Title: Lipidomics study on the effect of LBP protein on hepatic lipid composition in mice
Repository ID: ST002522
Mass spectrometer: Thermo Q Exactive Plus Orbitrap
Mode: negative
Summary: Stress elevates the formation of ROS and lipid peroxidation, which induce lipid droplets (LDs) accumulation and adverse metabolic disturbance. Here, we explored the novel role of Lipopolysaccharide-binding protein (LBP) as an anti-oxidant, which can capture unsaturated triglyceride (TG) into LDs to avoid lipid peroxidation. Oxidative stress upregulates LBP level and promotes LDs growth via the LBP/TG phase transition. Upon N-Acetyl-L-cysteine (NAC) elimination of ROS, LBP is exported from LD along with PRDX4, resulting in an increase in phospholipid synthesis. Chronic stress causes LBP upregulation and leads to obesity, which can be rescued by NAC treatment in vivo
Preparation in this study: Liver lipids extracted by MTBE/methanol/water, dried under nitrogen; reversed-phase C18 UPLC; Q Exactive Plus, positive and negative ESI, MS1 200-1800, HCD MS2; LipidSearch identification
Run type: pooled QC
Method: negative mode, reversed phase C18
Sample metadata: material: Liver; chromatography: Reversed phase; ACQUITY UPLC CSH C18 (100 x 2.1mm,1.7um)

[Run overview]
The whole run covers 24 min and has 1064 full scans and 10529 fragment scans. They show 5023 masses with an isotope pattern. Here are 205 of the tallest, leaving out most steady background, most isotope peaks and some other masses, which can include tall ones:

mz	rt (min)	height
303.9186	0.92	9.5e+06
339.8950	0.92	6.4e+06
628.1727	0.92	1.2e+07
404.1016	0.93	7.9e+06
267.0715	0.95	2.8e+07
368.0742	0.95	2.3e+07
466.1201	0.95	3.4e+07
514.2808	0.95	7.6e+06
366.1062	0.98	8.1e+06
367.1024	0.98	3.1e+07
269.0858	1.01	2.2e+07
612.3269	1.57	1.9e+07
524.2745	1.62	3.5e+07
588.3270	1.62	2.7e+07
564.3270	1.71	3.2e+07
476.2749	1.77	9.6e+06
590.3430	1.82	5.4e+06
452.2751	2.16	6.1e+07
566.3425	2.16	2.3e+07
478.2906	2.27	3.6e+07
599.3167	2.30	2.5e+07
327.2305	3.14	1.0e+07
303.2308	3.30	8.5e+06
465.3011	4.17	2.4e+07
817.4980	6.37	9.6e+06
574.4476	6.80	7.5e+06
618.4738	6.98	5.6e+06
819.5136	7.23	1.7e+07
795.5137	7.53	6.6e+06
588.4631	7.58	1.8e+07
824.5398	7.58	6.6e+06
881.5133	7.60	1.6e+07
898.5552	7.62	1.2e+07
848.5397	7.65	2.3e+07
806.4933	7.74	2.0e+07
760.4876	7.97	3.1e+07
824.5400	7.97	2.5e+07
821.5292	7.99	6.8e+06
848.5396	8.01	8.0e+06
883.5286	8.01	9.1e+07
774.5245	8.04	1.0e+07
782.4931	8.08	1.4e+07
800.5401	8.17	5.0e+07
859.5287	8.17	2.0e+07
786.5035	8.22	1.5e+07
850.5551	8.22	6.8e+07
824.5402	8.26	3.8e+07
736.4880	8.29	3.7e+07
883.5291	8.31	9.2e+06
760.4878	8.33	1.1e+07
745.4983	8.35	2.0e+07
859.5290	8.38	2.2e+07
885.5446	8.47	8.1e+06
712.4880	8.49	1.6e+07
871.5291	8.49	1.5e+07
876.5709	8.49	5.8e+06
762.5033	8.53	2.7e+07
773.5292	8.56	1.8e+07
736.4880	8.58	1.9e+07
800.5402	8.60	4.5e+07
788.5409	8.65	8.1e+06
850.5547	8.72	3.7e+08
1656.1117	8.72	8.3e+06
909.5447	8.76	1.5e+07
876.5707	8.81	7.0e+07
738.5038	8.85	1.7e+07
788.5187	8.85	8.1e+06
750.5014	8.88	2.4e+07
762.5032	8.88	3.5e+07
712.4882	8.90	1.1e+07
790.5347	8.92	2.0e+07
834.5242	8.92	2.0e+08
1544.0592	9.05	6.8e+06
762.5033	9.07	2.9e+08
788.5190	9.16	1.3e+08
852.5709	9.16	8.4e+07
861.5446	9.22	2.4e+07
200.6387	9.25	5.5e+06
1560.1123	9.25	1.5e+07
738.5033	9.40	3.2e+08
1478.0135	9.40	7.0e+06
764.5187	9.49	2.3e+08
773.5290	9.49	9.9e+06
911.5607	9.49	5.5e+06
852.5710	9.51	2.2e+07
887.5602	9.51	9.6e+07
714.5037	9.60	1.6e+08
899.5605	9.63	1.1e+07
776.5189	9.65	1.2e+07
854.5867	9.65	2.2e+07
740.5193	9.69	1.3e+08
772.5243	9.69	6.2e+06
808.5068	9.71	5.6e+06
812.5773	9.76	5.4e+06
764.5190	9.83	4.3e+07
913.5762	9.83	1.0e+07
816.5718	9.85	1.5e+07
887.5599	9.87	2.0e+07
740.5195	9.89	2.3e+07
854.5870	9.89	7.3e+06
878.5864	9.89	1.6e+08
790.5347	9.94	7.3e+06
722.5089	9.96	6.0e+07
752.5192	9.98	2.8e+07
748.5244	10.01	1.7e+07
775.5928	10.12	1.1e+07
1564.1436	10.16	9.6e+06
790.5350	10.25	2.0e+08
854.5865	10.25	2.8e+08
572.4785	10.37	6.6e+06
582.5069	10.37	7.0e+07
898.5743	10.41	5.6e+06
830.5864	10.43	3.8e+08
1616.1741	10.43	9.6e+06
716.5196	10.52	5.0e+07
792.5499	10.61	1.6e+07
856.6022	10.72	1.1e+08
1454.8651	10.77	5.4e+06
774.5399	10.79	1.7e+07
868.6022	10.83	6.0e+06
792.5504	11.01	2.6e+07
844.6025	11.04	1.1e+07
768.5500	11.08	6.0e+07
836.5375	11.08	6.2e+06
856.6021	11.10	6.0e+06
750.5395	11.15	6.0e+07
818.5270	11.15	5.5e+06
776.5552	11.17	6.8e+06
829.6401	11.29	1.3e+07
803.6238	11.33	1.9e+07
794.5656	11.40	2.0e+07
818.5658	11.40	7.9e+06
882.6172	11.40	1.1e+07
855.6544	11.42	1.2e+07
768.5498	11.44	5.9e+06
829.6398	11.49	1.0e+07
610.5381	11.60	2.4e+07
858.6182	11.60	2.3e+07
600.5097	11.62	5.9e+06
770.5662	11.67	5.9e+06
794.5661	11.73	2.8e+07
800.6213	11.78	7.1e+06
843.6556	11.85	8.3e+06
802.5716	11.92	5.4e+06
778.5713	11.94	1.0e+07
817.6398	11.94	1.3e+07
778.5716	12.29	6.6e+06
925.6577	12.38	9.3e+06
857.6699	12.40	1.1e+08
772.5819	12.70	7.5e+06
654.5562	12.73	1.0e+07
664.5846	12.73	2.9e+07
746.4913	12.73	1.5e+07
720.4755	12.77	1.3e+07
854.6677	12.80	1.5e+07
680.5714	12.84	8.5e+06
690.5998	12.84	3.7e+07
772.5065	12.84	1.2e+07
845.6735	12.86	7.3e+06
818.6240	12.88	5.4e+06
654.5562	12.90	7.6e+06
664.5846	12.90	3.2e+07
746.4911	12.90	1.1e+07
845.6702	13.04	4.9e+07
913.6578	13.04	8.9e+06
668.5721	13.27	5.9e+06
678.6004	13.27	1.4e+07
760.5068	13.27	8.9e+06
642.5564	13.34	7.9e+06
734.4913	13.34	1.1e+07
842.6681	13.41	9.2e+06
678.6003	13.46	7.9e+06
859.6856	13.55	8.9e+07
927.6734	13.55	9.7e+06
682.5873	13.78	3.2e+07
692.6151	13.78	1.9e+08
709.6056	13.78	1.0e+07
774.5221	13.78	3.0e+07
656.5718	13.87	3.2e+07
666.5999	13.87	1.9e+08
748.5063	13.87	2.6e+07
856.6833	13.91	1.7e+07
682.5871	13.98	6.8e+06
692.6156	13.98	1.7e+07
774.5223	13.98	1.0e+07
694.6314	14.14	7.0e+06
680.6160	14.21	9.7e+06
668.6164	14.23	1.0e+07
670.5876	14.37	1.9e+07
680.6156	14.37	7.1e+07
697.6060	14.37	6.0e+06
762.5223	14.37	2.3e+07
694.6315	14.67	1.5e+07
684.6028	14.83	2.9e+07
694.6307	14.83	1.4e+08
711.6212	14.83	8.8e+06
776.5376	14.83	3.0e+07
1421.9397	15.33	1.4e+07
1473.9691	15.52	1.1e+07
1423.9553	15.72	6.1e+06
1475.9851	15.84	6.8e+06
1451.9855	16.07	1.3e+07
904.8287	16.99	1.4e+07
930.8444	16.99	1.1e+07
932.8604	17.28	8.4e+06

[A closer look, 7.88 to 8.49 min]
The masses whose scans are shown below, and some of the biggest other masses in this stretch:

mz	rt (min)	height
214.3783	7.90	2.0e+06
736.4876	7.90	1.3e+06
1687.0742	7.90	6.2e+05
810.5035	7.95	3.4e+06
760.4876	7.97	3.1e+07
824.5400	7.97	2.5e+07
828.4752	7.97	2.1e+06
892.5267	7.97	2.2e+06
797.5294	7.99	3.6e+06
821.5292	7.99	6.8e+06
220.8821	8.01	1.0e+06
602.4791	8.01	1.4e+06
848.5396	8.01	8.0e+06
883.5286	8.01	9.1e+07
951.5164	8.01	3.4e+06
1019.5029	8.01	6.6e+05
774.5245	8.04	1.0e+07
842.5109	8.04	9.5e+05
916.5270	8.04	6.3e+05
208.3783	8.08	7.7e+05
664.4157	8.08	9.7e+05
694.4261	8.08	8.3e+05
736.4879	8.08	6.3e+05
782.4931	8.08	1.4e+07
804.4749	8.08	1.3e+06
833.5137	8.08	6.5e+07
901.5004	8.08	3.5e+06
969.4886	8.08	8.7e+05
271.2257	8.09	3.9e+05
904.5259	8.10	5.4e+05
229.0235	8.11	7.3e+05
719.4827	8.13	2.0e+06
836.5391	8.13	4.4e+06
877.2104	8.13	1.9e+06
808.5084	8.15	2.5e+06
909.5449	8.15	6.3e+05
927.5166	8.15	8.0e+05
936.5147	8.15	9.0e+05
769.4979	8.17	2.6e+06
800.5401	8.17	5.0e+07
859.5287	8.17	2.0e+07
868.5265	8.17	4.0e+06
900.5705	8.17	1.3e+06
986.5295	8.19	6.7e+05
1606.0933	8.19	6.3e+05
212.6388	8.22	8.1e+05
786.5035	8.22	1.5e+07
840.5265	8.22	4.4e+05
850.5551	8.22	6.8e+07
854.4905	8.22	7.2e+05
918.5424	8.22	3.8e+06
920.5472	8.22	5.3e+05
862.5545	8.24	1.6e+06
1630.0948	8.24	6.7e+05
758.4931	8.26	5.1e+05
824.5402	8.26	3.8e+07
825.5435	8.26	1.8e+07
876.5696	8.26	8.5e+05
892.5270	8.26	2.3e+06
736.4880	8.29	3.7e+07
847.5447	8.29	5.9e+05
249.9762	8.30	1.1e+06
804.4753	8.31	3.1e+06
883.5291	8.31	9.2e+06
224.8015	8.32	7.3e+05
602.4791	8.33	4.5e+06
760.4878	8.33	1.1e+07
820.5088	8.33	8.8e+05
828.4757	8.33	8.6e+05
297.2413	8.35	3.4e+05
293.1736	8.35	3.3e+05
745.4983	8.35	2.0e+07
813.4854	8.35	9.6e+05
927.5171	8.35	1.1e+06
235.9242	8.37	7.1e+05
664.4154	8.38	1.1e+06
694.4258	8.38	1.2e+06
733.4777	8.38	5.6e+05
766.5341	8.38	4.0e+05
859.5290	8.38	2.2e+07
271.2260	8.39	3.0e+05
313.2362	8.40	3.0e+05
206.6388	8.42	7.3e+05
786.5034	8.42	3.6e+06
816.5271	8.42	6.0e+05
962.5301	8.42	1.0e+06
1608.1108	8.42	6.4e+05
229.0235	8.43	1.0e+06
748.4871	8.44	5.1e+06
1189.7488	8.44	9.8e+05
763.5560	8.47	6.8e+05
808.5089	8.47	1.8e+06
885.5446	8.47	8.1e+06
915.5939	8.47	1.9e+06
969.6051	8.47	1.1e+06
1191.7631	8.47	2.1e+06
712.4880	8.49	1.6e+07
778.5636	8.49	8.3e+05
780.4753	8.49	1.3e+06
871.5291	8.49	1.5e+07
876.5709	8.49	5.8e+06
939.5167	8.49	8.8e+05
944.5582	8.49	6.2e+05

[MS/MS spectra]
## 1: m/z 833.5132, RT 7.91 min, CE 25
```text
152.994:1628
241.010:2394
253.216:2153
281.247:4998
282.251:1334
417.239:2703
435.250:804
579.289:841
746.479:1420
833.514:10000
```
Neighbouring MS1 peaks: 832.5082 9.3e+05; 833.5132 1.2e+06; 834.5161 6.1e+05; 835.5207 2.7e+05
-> The fragments point to phosphatidylinositol: PI 16:1_18:1, C43H79O13P, [M-H]-.
Assigned peaks:
- 152.994 = C3H6O5P-
- 241.010 = C6H10O8P-
- 253.216 = C16H29O2-
- 281.247 = C18H33O2-
- 435.250 = C28H35O4-
- 579.289 = C27H48O11P-
- 833.514 = C43H78O13P- (precursor)

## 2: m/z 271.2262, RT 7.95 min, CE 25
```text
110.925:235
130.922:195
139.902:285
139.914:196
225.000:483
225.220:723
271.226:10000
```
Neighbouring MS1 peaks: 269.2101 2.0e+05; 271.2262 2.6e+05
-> The ion is C16H31O3-.

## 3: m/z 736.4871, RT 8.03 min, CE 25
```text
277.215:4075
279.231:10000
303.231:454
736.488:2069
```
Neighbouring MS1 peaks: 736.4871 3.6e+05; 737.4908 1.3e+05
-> Lipid: PE 18:2_18:3 (C41H72NO8P, [M-H]-).
Assigned peaks:
- 277.215 = C18H29O2-
- 279.231 = C18H31O2-
- 303.231 = C20H31O2-
- 736.488 = C41H71NO8P- (precursor)

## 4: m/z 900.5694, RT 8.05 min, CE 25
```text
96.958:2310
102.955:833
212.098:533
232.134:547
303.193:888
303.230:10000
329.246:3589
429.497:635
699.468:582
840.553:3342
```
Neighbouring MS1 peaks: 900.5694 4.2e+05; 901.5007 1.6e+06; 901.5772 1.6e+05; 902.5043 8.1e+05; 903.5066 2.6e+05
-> Level 3: PC 20:4_22:5 | C50H82NO8P | [M+HCOO]-.
Assigned peaks:
- 303.230 = C20H31O2-
- 329.246 = C22H33O2-

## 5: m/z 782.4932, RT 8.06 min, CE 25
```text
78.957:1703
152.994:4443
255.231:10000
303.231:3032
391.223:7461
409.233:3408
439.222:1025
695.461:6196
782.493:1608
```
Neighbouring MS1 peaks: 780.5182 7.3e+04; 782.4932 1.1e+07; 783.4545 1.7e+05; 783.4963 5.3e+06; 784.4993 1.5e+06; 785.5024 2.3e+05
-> Elutes with scan 3, and together they fit one molecule, C41H72NO8P, as [M-H]- there and [M+HCOO]- here. Without that clue: Lipid: PS 16:0_20:4 (C42H74NO10P, [M-H]-).
Assigned peaks:
- 152.994 = C3H6O5P-
- 255.231 = C16H31O2-
- 303.231 = C20H31O2-
- 391.223 = C19H36O6P-
- 409.233 = C19H38O7P-
- 439.222 = C23H36O6P-
- 695.461 = C39H68O8P- (loss of C3H5NO2)
- 782.493 = C42H73NO10P- (precursor)

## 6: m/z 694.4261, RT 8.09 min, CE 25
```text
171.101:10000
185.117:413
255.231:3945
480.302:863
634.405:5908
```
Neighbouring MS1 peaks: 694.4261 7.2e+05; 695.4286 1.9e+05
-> [M+HCOO]- of PC 25:1;O, C33H64NO9P.
Assigned peaks:
- 171.101 = C9H15O3-
- 185.117 = C10H17O3-
- 255.231 = C16H31O2-
- 634.405 = C32H61NO9P- (loss of C2H4O2)

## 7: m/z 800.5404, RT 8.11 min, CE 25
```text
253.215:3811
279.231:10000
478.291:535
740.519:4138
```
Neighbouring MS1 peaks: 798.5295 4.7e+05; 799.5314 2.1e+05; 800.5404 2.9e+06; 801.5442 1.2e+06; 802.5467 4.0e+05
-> Fragments are those of a phosphatidylcholine. Mass fits PC 16:1_18:2, C42H78NO8P, as [M+HCOO]-.
Assigned peaks:
- 253.215 = C16H29O2-
- 279.231 = C18H31O2-
- 478.291 = C23H45NO7P-
- 740.519 = C41H75NO8P- (loss of C2H4O2)

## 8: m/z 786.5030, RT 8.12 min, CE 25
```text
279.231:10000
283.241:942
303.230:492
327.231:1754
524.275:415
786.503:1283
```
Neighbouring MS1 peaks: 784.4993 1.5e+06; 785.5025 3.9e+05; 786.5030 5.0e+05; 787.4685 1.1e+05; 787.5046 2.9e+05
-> phosphatidylethanolamine; PE 18:2_22:6; C45H74NO8P; [M-H]-.
Assigned peaks:
- 279.231 = C18H31O2-
- 283.241 = C21H31-
- 303.230 = C20H31O2-
- 327.231 = C22H31O2-
- 524.275 = C27H43NO7P-
- 786.503 = C45H73NO8P- (precursor)

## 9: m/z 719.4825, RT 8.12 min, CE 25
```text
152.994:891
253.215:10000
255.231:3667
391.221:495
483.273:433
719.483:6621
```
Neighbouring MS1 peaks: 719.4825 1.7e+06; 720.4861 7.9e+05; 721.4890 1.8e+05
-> Level 3: PG 16:0_16:1 | C38H73O10P | [M-H]-.
Assigned peaks:
- 152.994 = C3H6O5P-
- 253.215 = C16H29O2-
- 255.231 = C16H31O2-
- 719.483 = C38H72O10P- (precursor)

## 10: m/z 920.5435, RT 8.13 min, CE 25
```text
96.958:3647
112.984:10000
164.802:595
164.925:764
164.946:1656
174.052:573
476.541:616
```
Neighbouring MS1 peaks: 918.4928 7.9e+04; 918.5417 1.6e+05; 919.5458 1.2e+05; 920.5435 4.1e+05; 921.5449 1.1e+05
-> Tentative composition C50H81NO12P-. What was isolated is the M+2 isotope of that ion.

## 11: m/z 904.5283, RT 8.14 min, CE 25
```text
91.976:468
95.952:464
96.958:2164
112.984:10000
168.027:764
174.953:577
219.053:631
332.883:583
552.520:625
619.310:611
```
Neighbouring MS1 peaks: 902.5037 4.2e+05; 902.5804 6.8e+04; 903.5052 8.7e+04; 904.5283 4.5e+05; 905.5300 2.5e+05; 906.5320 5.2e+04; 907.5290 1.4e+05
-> Tentative composition C47H78F3NO10P-. This ion alone may not settle the call.
Assigned peaks:
- 168.027 = C5H5F3NO2-

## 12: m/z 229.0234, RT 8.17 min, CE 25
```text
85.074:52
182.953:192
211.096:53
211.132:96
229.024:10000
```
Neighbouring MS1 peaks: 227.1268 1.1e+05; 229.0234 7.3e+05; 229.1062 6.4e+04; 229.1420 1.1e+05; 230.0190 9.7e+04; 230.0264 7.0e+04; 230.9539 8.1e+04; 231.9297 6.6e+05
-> Likely inorganic or metal-containing ion. This scan alone may not settle the call.

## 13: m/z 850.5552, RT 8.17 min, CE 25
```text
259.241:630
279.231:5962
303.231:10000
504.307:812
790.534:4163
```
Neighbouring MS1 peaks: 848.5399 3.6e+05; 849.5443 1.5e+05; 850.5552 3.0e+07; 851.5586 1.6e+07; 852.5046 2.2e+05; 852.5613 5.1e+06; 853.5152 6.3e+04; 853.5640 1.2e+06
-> Lipid: PC 18:2_20:4 (C46H80NO8P, [M+HCOO]-).
Assigned peaks:
- 259.241 = C19H31-
- 279.231 = C18H31O2-
- 303.231 = C20H31O2-
- 504.307 = C25H47NO7P-
- 790.534 = C45H77NO8P- (loss of C2H4O2)

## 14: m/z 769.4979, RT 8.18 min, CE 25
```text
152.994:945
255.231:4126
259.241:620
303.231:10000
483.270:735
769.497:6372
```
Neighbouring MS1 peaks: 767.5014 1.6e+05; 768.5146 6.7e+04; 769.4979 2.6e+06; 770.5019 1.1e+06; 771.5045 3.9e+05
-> Level 3: PG 16:0_20:4 | C42H75O10P | [M-H]-.
Assigned peaks:
- 152.994 = C3H6O5P-
- 255.231 = C16H31O2-
- 259.241 = C19H31-
- 303.231 = C20H31O2-
- 483.270 = C22H44O9P-
- 769.497 = C42H74O10P- (precursor)

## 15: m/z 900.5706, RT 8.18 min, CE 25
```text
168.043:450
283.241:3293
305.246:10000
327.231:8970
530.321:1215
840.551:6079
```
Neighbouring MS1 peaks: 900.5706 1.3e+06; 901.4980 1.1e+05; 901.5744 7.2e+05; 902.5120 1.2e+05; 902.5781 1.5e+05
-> [M+HCOO]- of PC 20:3_22:6, C50H82NO8P (rule-based lipid annotation). Chain lengths come from the fragments; sn-positions and double-bond positions are open.
Assigned peaks:
- 168.043 = C4H11NO4P-
- 283.241 = C21H31-
- 305.246 = C20H33O2-
- 327.231 = C22H31O2-
- 530.321 = C27H49NO7P-
- 840.551 = C49H79NO8P- (loss of C2H4O2)

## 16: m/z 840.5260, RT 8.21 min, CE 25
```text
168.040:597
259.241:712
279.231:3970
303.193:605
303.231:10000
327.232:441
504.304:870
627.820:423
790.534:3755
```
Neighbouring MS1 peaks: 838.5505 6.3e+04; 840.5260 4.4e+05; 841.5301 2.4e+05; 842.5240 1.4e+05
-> Elutes with scan 13, and the two masses fit one molecule, C46H80NO8P, as [M+HCOO]- there and [M+Cl]- here. [M+Cl]- of PC 38:6, C46H80NO8P.
Assigned peaks:
- 259.241 = C19H31-
- 279.231 = C18H31O2-
- 303.231 = C20H31O2-

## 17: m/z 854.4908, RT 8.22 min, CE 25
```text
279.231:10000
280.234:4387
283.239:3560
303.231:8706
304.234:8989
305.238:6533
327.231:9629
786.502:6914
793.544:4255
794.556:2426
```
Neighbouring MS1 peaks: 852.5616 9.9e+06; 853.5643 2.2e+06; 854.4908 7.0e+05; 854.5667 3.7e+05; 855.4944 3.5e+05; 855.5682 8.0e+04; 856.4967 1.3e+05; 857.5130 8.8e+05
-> Appears at about the same time as scan 8, and the two masses fit one molecule, C45H74NO8P, as [M-H]- there and [M-H+HCOONa]- here. Likely the lipid PE 40:8 (C45H74NO8P, [M-H+HCOONa]-). This ion alone may not settle the call.
Assigned peaks:
- 279.231 = C18H31O2-
- 303.231 = C20H31O2-
- 327.231 = C22H31O2-
- 786.502 = C45H73NO8P- (loss of CHNaO2)

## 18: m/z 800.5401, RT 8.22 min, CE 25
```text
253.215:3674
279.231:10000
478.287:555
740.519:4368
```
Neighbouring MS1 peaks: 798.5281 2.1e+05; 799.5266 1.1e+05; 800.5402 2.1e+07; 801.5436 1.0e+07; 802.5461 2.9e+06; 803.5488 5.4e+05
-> PC 16:1_18:2, C42H78NO8P, [M+HCOO]-; phosphatidylcholine by its class-specific fragments.
Assigned peaks:
- 253.215 = C16H29O2-
- 279.231 = C18H31O2-
- 740.519 = C41H75NO8P- (loss of C2H4O2)

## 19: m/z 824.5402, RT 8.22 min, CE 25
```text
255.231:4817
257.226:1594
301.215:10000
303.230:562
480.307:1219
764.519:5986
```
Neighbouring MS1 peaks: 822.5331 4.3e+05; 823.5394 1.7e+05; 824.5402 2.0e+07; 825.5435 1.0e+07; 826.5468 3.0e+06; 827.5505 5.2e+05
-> PC 16:0_20:5, C44H78NO8P, [M+HCOO]-; phosphatidylcholine by its class-specific fragments.
Assigned peaks:
- 255.231 = C16H31O2-
- 257.226 = C19H29-
- 301.215 = C20H29O2-
- 303.230 = C20H31O2-
- 480.307 = C23H47NO7P-
- 764.519 = C43H75NO8P- (loss of C2H4O2)

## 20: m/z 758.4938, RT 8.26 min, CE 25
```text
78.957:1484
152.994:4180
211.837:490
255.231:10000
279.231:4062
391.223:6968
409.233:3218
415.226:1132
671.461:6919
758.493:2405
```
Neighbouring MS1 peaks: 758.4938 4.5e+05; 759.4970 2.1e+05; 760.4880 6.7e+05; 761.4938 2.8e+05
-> phosphatidylserine; PS 16:0_18:2; C40H74NO10P; [M-H]-.
Assigned peaks:
- 152.994 = C3H6O5P-
- 255.231 = C16H31O2-
- 279.231 = C18H31O2-
- 391.223 = C19H36O6P-
- 409.233 = C19H38O7P-
- 415.226 = C28H31O3-
- 671.461 = C37H68O8P- (loss of C3H5NO2)
- 758.493 = C40H73NO10P- (precursor)

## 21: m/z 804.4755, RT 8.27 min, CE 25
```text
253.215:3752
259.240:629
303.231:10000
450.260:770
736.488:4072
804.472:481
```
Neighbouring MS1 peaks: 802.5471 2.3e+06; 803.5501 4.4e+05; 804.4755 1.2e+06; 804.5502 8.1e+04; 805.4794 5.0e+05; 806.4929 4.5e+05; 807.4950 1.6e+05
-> Likely the lipid PE 36:5 (C41H72NO8P, [M-H+HCOONa]-). This ion alone may not settle the call.
Assigned peaks:
- 253.215 = C16H29O2-
- 259.240 = C19H31-
- 303.231 = C20H31O2-
- 736.488 = C41H71NO8P- (loss of CHNaO2)
- 804.472 = C42H72NNaO10P- (precursor)

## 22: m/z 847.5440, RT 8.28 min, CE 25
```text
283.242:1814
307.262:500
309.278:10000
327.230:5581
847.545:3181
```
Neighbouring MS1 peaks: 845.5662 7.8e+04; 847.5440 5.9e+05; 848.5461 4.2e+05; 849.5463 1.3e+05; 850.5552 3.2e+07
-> The ion is C48H80O10P-. Likely class: Glycerophospholipids.
Assigned peaks:
- 283.242 = C21H31-
- 307.262 = C20H35O2-
- 309.278 = C20H37O2-
- 327.230 = C22H31O2-
- 847.545 = C48H80O10P- (precursor)

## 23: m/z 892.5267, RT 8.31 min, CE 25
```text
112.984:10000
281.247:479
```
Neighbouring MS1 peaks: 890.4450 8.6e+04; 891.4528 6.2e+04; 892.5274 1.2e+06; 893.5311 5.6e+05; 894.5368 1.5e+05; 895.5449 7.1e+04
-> Appears at about the same time as scan 19, and the two masses fit one molecule, C44H78NO8P, as [M+HCOO]- there and [M+HCOO+HCOONa]- here. So this ion is probably C46H80NNaO12P-.
Assigned peaks:
- 112.984 = C2H2NaO4-
- 281.247 = C18H33O2-

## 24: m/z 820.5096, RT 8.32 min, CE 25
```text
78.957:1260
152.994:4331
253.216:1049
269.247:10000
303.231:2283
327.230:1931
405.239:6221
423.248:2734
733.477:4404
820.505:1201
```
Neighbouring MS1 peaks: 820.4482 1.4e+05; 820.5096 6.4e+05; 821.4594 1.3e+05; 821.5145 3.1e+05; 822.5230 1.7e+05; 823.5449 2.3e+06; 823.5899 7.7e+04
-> Lipid: PS 17:0_22:6 (C45H76NO10P, [M-H]-).
Assigned peaks:
- 152.994 = C3H6O5P-
- 253.216 = C16H29O2-
- 269.247 = C17H33O2-
- 303.231 = C20H31O2-
- 327.230 = C22H31O2-
- 405.239 = C20H38O6P-
- 423.248 = C20H40O7P-
- 733.477 = C42H70O8P- (loss of C3H5NO2)
- 820.505 = C45H75NO10P- (precursor)

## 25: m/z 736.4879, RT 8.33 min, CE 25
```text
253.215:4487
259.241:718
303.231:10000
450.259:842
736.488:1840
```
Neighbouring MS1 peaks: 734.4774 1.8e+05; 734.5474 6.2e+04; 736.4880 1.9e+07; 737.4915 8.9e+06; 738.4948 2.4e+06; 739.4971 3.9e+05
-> Elutes with scan 21, and the two masses fit one molecule, C41H72NO8P, as [M-H+HCOONa]- there and [M-H]- here. phosphatidylethanolamine; PE 16:1_20:4; C41H72NO8P; [M-H]-.
Assigned peaks:
- 253.215 = C16H29O2-
- 259.241 = C19H31-
- 303.231 = C20H31O2-
- 450.259 = C21H41NO7P-
- 736.488 = C41H71NO8P- (precursor)

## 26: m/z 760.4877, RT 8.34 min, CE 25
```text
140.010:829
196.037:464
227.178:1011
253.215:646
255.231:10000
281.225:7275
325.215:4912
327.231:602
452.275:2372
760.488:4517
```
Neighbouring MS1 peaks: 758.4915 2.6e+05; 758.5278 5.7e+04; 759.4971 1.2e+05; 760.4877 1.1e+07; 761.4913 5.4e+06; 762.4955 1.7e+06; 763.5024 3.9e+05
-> The ion is C43H71NO8P-. Likely class: Glycerophospholipids.
Assigned peaks:
- 140.010 = C2H7NO4P-
- 196.037 = C5H11NO5P-
- 227.178 = C17H23-
- 253.215 = C16H29O2-
- 255.231 = C16H31O2-
- 281.225 = C21H29-
- 325.215 = C22H29O2-
- 327.231 = C22H31O2-
- 452.275 = C21H43NO7P-
- 760.488 = C43H71NO8P- (precursor)

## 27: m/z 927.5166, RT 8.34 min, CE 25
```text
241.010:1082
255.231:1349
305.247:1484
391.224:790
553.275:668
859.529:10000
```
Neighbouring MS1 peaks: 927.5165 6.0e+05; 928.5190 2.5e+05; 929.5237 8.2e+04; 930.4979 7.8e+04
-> [M-H+HCOONa]- of PI 36:3, C45H81O13P. This ion alone may not settle the call.
Assigned peaks:
- 255.231 = C16H31O2-
- 305.247 = C20H33O2-
- 553.275 = C25H46O11P-
- 859.529 = C45H80O13P- (loss of CHNaO2)

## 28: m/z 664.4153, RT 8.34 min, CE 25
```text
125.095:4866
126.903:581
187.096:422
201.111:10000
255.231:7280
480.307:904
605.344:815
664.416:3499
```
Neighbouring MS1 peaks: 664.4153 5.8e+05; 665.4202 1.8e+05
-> Ion C33H63NO10P-, likely [M-H]- of C33H64NO10P; structure open. Likely class: Glycerophospholipids.
Assigned peaks:
- 125.095 = C8H13O-
- 187.096 = C9H15O4-
- 201.111 = C10H17O4-
- 255.231 = C16H31O2-
- 480.307 = C23H47NO7P-
- 664.416 = C33H63NO10P- (precursor)

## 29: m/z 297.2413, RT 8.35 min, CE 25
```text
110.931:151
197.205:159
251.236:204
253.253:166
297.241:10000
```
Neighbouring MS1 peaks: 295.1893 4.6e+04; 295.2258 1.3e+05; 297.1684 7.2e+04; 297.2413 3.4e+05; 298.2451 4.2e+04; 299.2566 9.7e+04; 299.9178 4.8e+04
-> The ion is C18H33O3-.

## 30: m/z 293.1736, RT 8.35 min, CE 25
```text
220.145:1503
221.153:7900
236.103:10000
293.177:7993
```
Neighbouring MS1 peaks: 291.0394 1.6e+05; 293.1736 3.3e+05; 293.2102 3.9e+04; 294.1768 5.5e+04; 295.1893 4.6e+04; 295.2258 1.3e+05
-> Candidate ion formulas, none certain: C17H25O4- 0.75. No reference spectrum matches.

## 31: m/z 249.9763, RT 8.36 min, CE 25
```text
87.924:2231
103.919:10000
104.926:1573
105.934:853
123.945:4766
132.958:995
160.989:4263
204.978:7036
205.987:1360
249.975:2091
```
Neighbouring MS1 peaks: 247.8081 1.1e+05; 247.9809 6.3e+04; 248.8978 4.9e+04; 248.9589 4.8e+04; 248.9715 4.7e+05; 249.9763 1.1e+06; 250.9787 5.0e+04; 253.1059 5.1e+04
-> Likely inorganic or metal-containing ion.

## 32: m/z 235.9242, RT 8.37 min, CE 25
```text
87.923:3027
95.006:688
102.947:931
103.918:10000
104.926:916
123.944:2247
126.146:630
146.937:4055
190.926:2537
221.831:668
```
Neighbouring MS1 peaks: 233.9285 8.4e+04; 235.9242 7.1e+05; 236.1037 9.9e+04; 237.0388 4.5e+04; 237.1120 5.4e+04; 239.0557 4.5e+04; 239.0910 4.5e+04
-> Likely inorganic or metal-containing ion.

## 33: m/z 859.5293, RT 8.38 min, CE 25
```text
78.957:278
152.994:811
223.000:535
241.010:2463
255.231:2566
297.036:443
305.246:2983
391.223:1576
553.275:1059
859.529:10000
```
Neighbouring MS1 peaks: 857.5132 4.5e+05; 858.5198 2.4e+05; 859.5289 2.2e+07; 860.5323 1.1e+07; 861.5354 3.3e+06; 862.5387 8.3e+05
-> Elutes with scan 27, and the two masses fit one molecule, C45H81O13P, as [M-H+HCOONa]- there and [M-H]- here. [M-H]- of PI 16:0_20:3, C45H81O13P (rule-based lipid annotation).
Assigned peaks:
- 152.994 = C3H6O5P-
- 223.000 = C6H8O7P-
- 241.010 = C6H10O8P-
- 255.231 = C16H31O2-
- 297.036 = C9H14O9P-
- 305.246 = C20H33O2-
- 391.223 = C19H36O6P-
- 553.275 = C25H46O11P-
- 859.529 = C45H80O13P- (precursor)

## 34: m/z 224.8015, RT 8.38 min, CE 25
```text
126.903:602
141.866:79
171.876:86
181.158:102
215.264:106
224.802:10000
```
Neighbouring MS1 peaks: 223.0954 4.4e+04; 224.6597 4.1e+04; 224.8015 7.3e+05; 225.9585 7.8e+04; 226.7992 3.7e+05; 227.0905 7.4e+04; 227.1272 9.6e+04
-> Likely inorganic or metal-containing ion.

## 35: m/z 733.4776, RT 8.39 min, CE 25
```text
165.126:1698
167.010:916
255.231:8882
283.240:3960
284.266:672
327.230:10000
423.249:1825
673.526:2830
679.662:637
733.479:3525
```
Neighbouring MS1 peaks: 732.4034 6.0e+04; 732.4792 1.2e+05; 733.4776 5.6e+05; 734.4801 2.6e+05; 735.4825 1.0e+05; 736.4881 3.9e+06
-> The ion is C42H70O8P-. Likely class: Glycerophospholipids.
Assigned peaks:
- 165.126 = C11H17O-
- 167.010 = C4H8O5P-
- 255.231 = C16H31O2-
- 327.230 = C22H31O2-
- 423.249 = C20H40O7P-
- 733.479 = C42H70O8P- (precursor)

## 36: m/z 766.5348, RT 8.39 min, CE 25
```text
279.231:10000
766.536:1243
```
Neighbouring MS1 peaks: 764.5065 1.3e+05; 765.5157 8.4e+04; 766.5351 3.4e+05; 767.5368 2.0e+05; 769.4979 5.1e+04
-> Ion C43H77NO8P-, likely [M-H]- of C43H78NO8P; structure open. Likely class: Glycerophospholipids.
Assigned peaks:
- 279.231 = C18H31O2-
- 766.536 = C43H77NO8P- (precursor)
Possible structures (probability):
- 0.20 CCCCCC=CCC=CCCCCCCCC(=O)OCC(COP(=O)(O)OCCN(C)C)OC(=O)CCCCCCCC=CCC=CCCCCC as [M-H]-
- 0.04 CCCCCC=CCC=CCCCCCCCC(=O)OCC(OC(=O)CCCCCCCC=CCC=CCCCCC)OP(=O)(O)OCC[N+](C)(C)C as [M-H]-
- 0.76 something else

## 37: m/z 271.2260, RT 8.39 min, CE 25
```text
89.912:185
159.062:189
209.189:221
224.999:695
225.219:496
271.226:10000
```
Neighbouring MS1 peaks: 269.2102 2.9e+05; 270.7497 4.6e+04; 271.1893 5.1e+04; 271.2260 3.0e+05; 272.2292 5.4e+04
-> Tentative composition C16H31O3-.

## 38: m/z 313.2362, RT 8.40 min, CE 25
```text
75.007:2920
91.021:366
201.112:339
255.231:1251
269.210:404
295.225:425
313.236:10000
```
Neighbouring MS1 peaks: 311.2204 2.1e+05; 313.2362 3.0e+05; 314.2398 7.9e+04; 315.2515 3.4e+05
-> Ion C18H33O4-, likely [M-H]- of C18H34O4; structure open.

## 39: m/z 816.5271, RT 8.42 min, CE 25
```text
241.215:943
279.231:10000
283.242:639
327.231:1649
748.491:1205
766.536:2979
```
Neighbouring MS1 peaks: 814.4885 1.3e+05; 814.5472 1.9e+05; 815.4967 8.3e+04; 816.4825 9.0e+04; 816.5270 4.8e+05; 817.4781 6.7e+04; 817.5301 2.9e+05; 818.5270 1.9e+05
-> Tentatively the lipid PC 36:4 (C44H80NO8P, [M+Cl]-).
Assigned peaks:
- 241.215 = C15H29O2-
- 279.231 = C18H31O2-
- 283.242 = C21H31-
- 327.231 = C22H31O2-

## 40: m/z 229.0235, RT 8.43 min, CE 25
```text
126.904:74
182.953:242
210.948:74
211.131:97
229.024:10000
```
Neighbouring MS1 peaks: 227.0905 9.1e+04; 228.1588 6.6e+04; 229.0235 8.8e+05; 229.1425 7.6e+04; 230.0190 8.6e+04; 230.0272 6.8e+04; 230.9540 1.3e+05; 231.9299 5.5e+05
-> Likely inorganic or metal-containing ion.

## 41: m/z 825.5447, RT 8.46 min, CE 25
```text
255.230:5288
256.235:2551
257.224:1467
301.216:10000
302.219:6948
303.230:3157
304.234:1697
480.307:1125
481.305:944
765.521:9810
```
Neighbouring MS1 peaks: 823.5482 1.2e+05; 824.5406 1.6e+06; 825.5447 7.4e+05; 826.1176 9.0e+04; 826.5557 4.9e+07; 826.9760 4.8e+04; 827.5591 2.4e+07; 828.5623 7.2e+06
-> The ion is C45H79NO10P-. What was isolated is the M+1 isotope of that ion.

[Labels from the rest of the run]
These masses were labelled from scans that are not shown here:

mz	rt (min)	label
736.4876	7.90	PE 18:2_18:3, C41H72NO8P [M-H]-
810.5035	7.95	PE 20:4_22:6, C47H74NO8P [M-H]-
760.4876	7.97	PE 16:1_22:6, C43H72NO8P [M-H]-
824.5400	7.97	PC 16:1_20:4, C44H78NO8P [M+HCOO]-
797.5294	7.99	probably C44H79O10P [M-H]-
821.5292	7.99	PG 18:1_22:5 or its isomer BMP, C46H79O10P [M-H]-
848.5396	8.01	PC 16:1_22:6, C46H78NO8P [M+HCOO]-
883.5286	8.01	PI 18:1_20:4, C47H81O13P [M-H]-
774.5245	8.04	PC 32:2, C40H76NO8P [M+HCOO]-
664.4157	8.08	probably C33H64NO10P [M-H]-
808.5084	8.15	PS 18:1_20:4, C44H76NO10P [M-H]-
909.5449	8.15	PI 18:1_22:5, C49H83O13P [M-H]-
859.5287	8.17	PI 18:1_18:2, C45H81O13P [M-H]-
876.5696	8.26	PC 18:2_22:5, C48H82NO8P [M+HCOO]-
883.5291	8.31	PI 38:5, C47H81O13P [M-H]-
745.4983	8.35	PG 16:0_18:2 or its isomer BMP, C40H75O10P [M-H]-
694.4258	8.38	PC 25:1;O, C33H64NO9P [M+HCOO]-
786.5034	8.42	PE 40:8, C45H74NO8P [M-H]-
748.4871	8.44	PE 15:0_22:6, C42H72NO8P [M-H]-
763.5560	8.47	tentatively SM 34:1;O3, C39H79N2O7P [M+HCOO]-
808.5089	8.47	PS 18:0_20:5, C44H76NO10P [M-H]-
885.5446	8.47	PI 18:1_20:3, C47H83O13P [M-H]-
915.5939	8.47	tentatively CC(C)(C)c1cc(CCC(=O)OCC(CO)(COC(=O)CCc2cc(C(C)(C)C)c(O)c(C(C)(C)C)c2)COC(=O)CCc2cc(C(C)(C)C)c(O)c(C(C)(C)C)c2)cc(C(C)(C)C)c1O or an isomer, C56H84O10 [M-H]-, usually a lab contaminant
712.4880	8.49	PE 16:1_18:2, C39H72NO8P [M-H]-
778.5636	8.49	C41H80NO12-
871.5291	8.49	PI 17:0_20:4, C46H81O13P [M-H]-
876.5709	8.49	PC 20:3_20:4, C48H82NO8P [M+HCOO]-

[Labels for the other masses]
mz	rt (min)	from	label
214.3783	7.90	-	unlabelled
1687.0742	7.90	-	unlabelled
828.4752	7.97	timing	probably [M-H+HCOONa]- of the molecule that gives 760.4876 (PE 16:1_22:6)
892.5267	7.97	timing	probably [M+HCOO+HCOONa]- of the molecule that gives 824.5400 (PC 16:1_20:4)
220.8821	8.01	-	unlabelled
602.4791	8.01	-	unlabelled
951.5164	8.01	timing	probably [M-H+HCOONa]- of the molecule that gives 883.5286 (PI 18:1_20:4)
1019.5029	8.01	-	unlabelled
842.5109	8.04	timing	probably [M+HCOO+HCOONa]- of the molecule that gives 774.5245 (PC 32:2)
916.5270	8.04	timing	probably [M+HCOO+HCOONa]- of the molecule that gives 848.5396 (PC 16:1_22:6)
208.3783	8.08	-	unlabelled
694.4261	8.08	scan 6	PC 25:1;O, C33H64NO9P [M+HCOO]-
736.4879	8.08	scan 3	PE 18:2_18:3, C41H72NO8P [M-H]-
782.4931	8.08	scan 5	PS 16:0_20:4, C42H74NO10P [M-H]-
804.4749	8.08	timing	probably [M+Na-2H]- of the molecule that gives 782.4931 (PS 16:0_20:4)
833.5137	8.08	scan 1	PI 16:1_18:1, C43H79O13P [M-H]-
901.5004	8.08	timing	probably [M-H+HCOONa]- of the molecule that gives 833.5137 (PI 16:1_18:1)
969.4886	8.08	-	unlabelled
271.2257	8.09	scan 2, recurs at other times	probably C16H31O3- (perhaps background, or a peak's tail)
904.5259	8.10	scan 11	tentatively C47H78F3NO10P-
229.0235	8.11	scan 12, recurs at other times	probably an inorganic or metal-containing ion (perhaps background, or a peak's tail)
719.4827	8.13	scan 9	PG 16:0_16:1 or its isomer BMP, C38H73O10P [M-H]-
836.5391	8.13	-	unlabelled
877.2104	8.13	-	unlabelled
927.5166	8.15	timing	probably [M-H+HCOONa]- of the molecule that gives 859.5287 (PI 18:1_18:2)
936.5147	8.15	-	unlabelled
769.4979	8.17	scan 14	PG 16:0_20:4 or its isomer BMP, C42H75O10P [M-H]-
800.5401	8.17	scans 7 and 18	PC 16:1_18:2, C42H78NO8P [M+HCOO]-
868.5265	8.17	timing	probably [M+HCOO+HCOONa]- of the molecule that gives 800.5401 (PC 16:1_18:2)
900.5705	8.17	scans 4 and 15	PC 20:4_22:5, C50H82NO8P [M+HCOO]-
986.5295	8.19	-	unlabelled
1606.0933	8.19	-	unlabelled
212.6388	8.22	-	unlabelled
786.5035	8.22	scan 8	PE 18:2_22:6, C45H74NO8P [M-H]-
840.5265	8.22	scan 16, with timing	probably [M+Cl]- of the molecule that gives 850.5551 (PC 18:2_20:4)
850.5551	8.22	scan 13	PC 18:2_20:4, C46H80NO8P [M+HCOO]-
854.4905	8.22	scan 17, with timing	probably [M-H+HCOONa]- of the molecule that gives 786.5035 (PE 18:2_22:6)
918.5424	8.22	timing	probably [M+HCOO+HCOONa]- of the molecule that gives 850.5551 (PC 18:2_20:4)
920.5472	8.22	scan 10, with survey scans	probably an isotope peak of 918.5424
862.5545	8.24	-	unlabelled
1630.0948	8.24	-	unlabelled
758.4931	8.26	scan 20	PS 16:0_18:2, C40H74NO10P [M-H]-
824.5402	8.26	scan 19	PC 16:0_20:5, C44H78NO8P [M+HCOO]-
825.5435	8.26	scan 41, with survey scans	probably an isotope peak of 824.5402
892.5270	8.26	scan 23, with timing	probably [M+HCOO+HCOONa]- of the molecule that gives 824.5402 (PC 16:0_20:5)
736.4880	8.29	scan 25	PE 16:1_20:4, C41H72NO8P [M-H]-
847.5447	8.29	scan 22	C48H80O10P-
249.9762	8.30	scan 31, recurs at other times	probably an inorganic or metal-containing ion (perhaps background, or a peak's tail)
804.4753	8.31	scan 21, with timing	probably [M-H+HCOONa]- of the molecule that gives 736.4880 (PE 16:1_20:4)
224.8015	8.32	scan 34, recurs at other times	probably an inorganic or metal-containing ion (perhaps background, or a peak's tail)
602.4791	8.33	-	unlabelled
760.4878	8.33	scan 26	C43H71NO8P-
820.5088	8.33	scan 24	PS 17:0_22:6, C45H76NO10P [M-H]-
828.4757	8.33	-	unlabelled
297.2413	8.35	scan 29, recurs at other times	probably C18H33O3- (perhaps background, or a peak's tail)
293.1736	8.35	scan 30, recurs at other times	unlabelled (perhaps background, or a peak's tail)
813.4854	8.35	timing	probably [M-H+HCOONa]- of the molecule that gives 745.4983 (PG 16:0_18:2 or its isomer BMP)
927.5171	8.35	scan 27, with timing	probably [M-H+HCOONa]- of the molecule that gives 859.5290 (PI 16:0_20:3)
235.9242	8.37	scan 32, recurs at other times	probably an inorganic or metal-containing ion (perhaps background, or a peak's tail)
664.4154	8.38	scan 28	probably C33H64NO10P [M-H]-
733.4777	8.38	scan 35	C42H70O8P-
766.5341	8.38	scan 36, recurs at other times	probably C43H78NO8P [M-H]- (perhaps background, or a peak's tail)
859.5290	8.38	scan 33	PI 16:0_20:3, C45H81O13P [M-H]-
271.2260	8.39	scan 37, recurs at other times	tentatively C16H31O3- (perhaps background, or a peak's tail)
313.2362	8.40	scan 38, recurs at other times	probably C18H34O4 [M-H]- (perhaps background, or a peak's tail)
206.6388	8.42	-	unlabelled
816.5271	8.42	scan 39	tentatively PC 36:4, C44H80NO8P [M+Cl]-
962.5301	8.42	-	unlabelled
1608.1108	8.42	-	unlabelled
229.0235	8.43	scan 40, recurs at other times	probably an inorganic or metal-containing ion (perhaps background, or a peak's tail)
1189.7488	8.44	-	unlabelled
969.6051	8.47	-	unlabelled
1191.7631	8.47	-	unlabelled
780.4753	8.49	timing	probably [M-H+HCOONa]- of the molecule that gives 712.4880 (PE 16:1_18:2)
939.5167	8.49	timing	probably [M-H+HCOONa]- of the molecule that gives 871.5291 (PI 17:0_20:4)
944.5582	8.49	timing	probably [M+HCOO+HCOONa]- of the molecule that gives 876.5709 (PC 20:3_20:4)

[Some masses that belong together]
- At 7.97 min, 2 masses probably come from one molecule, PE 16:1_22:6 (C43H72NO8P): 760.4876 [M-H]- and 828.4752 [M-H+HCOONa]-.
- At 7.97 min, 2 masses probably come from one molecule, PC 16:1_20:4 (C44H78NO8P): 824.5400 [M+HCOO]- and 892.5267 [M+HCOO+HCOONa]-.
- At 8.01 min, 2 masses probably come from one molecule, PI 18:1_20:4 (C47H81O13P): 883.5286 [M-H]- and 951.5164 [M-H+HCOONa]-.
- At 8.01 min, 2 masses probably come from one molecule, PC 16:1_22:6 (C46H78NO8P): 848.5396 [M+HCOO]- and 916.5270 [M+HCOO+HCOONa]-.
- At 8.04 min, 2 masses probably come from one molecule, PC 32:2 (C40H76NO8P): 774.5245 [M+HCOO]- and 842.5109 [M+HCOO+HCOONa]-.
- At 8.08 min, 2 masses probably come from one molecule, PI 16:1_18:1 (C43H79O13P): 833.5137 [M-H]- and 901.5004 [M-H+HCOONa]-.
- At 8.08 min, 2 masses probably come from one molecule, PS 16:0_20:4 (C42H74NO10P): 782.4931 [M-H]- and 804.4749 [M+Na-2H]-.
- At 8.17 min, 2 masses probably come from one molecule, PC 16:1_18:2 (C42H78NO8P): 800.5401 [M+HCOO]- and 868.5265 [M+HCOO+HCOONa]-.
- At 8.17 min, 2 masses probably come from one molecule, PI 18:1_18:2 (C45H81O13P): 859.5287 [M-H]- and 927.5166 [M-H+HCOONa]-.
- At 8.22 min, 3 masses probably come from one molecule, PC 18:2_20:4 (C46H80NO8P): 850.5551 [M+HCOO]-, 840.5265 [M+Cl]- and 918.5424 [M+HCOO+HCOONa]-.
- At 8.22 min, 2 masses probably come from one molecule, PE 18:2_22:6 (C45H74NO8P): 786.5035 [M-H]- and 854.4905 [M-H+HCOONa]-.
- At 8.26 min, 2 masses probably come from one molecule, PC 16:0_20:5 (C44H78NO8P): 824.5402 [M+HCOO]- and 892.5270 [M+HCOO+HCOONa]-.
- At 8.29 min, 2 masses probably come from one molecule, PE 16:1_20:4 (C41H72NO8P): 736.4880 [M-H]- and 804.4753 [M-H+HCOONa]-.
- At 8.35 min, 2 masses probably come from one molecule, PG 16:0_18:2 or its isomer BMP (C40H75O10P): 745.4983 [M-H]- and 813.4854 [M-H+HCOONa]-.
- At 8.38 min, 2 masses probably come from one molecule, PI 16:0_20:3 (C45H81O13P): 859.5290 [M-H]- and 927.5171 [M-H+HCOONa]-.
- At 8.49 min, 2 masses probably come from one molecule, PE 16:1_18:2 (C39H72NO8P): 712.4880 [M-H]- and 780.4753 [M-H+HCOONa]-.
- At 8.49 min, 2 masses probably come from one molecule, PI 17:0_20:4 (C46H81O13P): 871.5291 [M-H]- and 939.5167 [M-H+HCOONa]-.
- At 8.49 min, 2 masses probably come from one molecule, PC 20:3_20:4 (C48H82NO8P): 876.5709 [M+HCOO]- and 944.5582 [M+HCOO+HCOONa]-.